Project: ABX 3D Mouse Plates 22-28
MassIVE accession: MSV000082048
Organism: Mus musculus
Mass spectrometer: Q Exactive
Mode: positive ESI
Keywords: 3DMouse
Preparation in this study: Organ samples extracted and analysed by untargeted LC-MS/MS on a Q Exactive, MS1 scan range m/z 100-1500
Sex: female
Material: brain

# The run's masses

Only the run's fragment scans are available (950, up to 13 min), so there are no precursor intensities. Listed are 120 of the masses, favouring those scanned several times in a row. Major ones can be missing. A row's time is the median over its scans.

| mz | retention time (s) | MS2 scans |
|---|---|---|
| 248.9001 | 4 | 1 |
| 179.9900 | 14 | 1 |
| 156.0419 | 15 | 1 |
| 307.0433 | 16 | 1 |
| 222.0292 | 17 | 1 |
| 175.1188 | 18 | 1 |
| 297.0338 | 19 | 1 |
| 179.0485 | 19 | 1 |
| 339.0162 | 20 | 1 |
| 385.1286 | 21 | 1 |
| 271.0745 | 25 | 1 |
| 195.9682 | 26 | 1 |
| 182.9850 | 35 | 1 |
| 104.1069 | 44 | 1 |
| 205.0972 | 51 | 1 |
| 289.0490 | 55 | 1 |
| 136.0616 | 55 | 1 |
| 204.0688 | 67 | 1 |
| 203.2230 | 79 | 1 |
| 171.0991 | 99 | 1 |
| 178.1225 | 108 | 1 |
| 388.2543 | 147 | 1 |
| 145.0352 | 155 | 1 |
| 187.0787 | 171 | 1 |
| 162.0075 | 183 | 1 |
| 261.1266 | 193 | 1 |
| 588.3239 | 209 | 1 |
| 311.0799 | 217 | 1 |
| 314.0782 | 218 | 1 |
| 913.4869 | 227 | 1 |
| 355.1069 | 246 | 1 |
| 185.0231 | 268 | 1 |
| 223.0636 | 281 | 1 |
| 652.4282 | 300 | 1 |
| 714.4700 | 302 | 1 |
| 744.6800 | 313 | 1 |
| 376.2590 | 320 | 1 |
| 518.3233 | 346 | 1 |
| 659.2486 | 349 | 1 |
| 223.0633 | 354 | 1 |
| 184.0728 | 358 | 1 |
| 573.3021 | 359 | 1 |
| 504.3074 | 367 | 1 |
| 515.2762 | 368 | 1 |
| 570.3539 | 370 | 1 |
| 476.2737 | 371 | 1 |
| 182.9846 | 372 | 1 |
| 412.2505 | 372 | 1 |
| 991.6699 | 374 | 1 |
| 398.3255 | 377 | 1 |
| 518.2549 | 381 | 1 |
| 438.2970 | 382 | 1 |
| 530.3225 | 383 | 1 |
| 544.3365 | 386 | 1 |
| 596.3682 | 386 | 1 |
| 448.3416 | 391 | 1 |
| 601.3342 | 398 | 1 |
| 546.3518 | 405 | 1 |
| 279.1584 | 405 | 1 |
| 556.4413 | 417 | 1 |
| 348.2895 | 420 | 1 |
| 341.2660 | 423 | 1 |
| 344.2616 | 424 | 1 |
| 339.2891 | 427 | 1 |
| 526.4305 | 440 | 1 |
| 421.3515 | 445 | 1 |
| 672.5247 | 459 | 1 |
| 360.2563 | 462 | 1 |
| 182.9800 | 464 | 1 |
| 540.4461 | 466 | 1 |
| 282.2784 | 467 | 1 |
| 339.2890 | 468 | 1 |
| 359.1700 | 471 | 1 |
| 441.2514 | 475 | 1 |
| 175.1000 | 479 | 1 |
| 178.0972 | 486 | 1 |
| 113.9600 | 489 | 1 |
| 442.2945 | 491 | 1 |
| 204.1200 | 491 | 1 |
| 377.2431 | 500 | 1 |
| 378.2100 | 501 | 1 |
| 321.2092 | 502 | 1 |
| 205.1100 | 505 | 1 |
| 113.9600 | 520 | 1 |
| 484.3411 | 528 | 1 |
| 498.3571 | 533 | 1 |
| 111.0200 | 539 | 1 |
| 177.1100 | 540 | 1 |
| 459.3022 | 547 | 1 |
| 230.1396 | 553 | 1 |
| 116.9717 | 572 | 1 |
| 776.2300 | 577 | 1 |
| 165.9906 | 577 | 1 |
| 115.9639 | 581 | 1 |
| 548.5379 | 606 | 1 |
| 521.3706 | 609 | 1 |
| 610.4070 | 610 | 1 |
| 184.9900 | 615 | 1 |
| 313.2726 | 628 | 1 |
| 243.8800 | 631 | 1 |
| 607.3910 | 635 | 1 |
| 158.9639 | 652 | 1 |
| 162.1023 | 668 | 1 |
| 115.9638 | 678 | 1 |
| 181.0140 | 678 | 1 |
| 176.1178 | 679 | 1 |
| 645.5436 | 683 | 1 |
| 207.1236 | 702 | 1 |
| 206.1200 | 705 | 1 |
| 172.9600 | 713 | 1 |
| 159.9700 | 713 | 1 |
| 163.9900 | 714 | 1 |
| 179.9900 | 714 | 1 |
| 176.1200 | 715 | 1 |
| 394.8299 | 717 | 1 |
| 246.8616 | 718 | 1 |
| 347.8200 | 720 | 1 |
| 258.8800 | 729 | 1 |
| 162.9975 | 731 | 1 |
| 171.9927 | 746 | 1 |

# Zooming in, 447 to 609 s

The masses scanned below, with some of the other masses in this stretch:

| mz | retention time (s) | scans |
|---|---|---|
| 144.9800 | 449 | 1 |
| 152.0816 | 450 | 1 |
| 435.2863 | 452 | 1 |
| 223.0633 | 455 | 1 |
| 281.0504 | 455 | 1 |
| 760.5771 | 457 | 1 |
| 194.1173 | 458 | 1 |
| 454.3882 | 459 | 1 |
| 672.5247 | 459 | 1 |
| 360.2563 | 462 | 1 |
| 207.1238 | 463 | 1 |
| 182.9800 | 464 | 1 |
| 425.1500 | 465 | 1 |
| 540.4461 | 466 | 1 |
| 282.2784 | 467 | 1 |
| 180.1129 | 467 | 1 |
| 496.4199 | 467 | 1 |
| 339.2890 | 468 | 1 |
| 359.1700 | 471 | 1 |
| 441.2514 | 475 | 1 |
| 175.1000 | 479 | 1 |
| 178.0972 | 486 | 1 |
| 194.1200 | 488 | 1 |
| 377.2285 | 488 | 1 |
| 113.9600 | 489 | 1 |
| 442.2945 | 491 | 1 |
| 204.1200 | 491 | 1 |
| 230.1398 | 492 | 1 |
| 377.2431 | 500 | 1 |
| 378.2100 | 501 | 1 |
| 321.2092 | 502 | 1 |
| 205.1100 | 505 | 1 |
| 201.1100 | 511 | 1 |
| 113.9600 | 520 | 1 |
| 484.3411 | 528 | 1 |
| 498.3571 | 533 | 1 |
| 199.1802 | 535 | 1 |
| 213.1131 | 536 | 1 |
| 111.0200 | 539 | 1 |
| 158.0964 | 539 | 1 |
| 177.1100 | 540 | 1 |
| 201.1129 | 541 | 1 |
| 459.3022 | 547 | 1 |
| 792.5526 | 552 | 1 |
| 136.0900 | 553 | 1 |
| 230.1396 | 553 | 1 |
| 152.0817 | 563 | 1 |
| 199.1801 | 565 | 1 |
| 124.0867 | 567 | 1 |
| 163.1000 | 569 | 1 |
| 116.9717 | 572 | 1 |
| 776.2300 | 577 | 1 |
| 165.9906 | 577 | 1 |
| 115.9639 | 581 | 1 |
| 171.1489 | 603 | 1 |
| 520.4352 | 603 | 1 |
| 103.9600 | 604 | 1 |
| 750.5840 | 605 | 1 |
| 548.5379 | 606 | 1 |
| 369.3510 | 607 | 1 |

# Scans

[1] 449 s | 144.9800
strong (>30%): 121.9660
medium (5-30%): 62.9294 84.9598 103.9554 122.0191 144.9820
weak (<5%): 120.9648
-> Reads as inorganic or metal-containing ion. (p = 0.80)

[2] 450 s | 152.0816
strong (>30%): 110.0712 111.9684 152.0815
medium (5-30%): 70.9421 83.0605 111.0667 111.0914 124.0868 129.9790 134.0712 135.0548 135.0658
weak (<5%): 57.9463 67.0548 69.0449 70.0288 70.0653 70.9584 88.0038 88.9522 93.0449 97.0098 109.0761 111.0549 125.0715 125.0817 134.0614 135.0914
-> Tentative composition C7H10N3O+.

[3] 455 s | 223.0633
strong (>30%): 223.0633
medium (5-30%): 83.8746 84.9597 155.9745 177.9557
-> Reads as inorganic or metal-containing ion. A better scan would help confirm this. (p = 0.78)

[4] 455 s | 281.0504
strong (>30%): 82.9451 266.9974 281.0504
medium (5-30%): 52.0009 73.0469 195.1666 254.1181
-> Reads as siloxane background ion. A better scan would help confirm this. (p = 0.93)

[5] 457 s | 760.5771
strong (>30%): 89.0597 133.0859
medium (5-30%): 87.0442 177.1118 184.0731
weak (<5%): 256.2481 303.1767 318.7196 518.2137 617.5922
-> [M+NH4]+ of C38H78O13; a weak lead is CCCCCCCCCCCCCCOCCOCCOCCOCCOCCOCCOCCOCCOCCOCCOCCOCCO or something close to it. (p = 0.65) Likely class: Organooxygen compounds.

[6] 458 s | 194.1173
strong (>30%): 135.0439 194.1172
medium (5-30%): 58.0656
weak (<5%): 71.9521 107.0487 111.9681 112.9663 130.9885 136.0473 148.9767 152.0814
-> Likely formula C11H16NO2 ([M]+, ion C11H16NO2+). A better scan would help confirm this. (p = 0.76).
Possible structures for C11H16NO2 [M]+ (probability): 43% (4-carboxyphenyl)methyl-trimethylazanium, C[N+](C)(C)Cc1ccc(C(=O)O)cc1 | 3% (3-carboxyphenyl)methyl-trimethylazanium, C[N+](C)(C)Cc1cccc(C(=O)O)c1 | 54% not listed

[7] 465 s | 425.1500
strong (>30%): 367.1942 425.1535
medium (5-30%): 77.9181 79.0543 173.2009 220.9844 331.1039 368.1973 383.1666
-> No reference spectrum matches. No confident formula. Small ions: 173.2009 C10H25N2+, 79.0543 C6H7+.

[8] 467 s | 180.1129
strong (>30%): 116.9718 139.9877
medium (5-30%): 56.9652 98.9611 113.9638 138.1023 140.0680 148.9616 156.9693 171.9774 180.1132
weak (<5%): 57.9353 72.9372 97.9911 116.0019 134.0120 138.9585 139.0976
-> Tentative composition C9H14N3O+. This spectrum alone may not be enough to confirm it. Much of the strong signal is not assigned to this ion.

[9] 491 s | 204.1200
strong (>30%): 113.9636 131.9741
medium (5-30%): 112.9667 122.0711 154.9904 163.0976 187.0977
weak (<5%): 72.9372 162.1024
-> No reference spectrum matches. No confident formula. Small ions: 122.0711 C6H8N3+.

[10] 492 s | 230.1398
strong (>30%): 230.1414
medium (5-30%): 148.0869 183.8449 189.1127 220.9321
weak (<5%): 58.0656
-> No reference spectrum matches. Tentative formulas, best first: C12H16N5+ 0.84. Small ions: 148.0869 C8H10N3+, 58.0656 C3H8N+.

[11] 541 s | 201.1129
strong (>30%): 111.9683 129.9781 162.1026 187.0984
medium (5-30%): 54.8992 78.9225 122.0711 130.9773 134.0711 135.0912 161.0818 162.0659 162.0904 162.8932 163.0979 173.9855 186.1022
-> Tentative composition C11H13N4+. A better scan would help confirm this. Much of the strong signal is not assigned to this ion.

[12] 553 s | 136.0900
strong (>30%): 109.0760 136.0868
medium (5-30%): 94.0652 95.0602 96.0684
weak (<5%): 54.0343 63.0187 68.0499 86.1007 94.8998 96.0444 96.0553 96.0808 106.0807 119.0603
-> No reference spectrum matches. No confident formula.

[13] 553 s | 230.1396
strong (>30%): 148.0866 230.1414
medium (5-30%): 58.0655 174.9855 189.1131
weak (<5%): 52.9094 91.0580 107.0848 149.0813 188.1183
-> Ion formula C12H16N5+; adduct and structure open. (p = 1.00)

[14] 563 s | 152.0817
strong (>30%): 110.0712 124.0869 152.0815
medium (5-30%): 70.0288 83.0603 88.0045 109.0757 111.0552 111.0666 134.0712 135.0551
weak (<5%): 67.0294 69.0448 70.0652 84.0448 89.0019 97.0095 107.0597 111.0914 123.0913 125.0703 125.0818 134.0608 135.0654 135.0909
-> Ion formula C7H10N3O+; adduct and structure open. (p = 1.00)

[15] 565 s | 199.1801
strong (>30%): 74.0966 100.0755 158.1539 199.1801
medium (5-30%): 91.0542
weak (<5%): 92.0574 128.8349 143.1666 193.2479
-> Ion formula C11H23N2O+; adduct and structure open. (p = 0.99) Likely class: Organic carbonic acids and derivatives.

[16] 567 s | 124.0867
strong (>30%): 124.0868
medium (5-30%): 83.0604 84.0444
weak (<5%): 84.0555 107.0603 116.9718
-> Ion formula C6H10N3+; adduct and structure open. (p = 1.00) Likely class: Diazines.

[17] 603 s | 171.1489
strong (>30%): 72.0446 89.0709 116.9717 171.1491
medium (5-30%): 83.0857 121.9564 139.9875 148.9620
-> Tentatively 3-Cyclohexyl-1,1-dimethylurea, CN(C)C(=O)NC1CCCCC1 (C9H18N2O, [M+H]+). (p = 0.56).
Possible structures for C9H18N2O [M+H]+ (probability): 56% 3-Cyclohexyl-1,1-dimethylurea, CN(C)C(=O)NC1CCCCC1 | 44% not listed

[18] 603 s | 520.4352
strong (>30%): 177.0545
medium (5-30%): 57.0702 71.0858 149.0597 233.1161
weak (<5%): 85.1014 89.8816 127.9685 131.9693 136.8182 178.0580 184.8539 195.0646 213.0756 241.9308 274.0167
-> Likely formula C32H54O4 ([M+NH4]+, ion C32H58NO4+). (p = 0.92)

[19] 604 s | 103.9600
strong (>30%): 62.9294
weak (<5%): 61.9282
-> Reads as inorganic or metal-containing ion. (p = 0.80)

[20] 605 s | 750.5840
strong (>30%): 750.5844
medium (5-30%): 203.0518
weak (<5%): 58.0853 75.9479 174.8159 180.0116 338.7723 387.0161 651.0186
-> Likely formula C42H81NO8 ([M+Na]+, ion C42H81NNaO8+). (p = 0.72)

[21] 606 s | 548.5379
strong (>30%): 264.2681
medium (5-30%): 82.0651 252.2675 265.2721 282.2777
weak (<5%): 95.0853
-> Cer 18:1;O2/18:0, C36H71NO3, [M+H-H2O]+; ceramide by its class-specific fragments.

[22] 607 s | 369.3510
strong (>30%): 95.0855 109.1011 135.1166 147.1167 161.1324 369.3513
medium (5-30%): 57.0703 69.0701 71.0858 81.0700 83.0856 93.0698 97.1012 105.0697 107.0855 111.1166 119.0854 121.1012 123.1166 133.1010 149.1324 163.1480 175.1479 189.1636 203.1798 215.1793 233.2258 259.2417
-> Ion formula C27H45+; adduct and structure open. (p = 1.00) Likely class: Steroids and steroid derivatives.

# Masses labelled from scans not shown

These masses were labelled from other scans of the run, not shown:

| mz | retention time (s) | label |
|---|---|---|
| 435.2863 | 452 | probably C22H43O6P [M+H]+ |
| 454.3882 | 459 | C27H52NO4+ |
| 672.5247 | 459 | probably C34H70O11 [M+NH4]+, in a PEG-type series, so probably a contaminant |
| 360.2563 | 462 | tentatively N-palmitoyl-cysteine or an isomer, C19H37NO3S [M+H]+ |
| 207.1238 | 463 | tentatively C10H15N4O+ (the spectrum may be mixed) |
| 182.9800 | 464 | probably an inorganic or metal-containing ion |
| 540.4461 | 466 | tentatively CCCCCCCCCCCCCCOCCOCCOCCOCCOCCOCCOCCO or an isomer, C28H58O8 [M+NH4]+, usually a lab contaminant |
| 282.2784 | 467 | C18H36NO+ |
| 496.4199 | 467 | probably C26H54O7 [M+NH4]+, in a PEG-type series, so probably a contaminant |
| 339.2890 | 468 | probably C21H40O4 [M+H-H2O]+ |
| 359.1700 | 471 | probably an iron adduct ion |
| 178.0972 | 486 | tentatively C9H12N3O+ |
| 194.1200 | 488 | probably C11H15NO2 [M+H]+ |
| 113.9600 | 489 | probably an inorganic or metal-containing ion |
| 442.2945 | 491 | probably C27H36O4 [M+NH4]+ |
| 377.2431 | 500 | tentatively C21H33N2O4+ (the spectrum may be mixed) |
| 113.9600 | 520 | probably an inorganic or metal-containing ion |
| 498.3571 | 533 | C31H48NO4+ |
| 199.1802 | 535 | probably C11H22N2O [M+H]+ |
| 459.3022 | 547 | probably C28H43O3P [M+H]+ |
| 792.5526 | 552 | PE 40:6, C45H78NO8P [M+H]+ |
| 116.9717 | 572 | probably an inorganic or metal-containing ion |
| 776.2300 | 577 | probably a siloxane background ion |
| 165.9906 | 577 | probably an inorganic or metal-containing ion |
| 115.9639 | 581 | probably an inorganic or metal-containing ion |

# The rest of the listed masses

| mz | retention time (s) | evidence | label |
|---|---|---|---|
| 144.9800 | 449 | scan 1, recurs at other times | probably an inorganic or metal-containing ion (perhaps background, or a peak's tail) |
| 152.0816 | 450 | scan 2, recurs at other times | tentatively C7H10N3O+ (perhaps background, or a peak's tail) |
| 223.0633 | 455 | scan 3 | probably an inorganic or metal-containing ion |
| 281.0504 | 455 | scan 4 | probably a siloxane background ion |
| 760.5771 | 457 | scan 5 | tentatively CCCCCCCCCCCCCCOCCOCCOCCOCCOCCOCCOCCOCCOCCOCCOCCOCCO or an isomer, C38H78O13 [M+NH4]+, usually a lab contaminant |
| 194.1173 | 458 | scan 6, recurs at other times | probably C11H16NO2 [M]+ (perhaps background, or a peak's tail) |
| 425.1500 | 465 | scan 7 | unlabelled |
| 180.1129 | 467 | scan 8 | tentatively C9H14N3O+ (the spectrum may be mixed) |
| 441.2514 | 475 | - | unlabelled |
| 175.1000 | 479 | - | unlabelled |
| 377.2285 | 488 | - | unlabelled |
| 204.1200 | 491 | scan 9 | unlabelled |
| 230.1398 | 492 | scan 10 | unlabelled |
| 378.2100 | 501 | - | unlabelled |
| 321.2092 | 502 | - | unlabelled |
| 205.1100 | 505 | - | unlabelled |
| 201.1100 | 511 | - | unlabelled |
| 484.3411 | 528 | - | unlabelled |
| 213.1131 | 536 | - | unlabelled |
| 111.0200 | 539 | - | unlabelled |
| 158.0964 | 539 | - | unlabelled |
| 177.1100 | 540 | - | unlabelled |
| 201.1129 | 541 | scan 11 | tentatively C11H13N4+ (the spectrum may be mixed) |
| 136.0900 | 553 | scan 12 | unlabelled |
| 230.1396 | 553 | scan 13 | C12H16N5+ |
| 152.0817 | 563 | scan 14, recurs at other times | C7H10N3O+ (perhaps background, or a peak's tail) |
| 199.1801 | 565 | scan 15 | C11H23N2O+ |
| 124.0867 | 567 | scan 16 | C6H10N3+ |
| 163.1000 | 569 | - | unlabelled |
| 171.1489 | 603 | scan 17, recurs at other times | tentatively 3-Cyclohexyl-1,1-dimethylurea, C9H18N2O [M+H]+ (perhaps background, or a peak's tail) |
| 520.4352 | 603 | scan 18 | probably C32H54O4 [M+NH4]+ |
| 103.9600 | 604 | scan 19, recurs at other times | probably an inorganic or metal-containing ion (perhaps background, or a peak's tail) |
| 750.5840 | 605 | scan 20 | probably C42H81NO8 [M+Na]+ |
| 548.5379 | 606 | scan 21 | Cer 18:1;O2/18:0, C36H71NO3 [M+H-H2O]+ |
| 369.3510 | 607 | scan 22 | C27H45+ |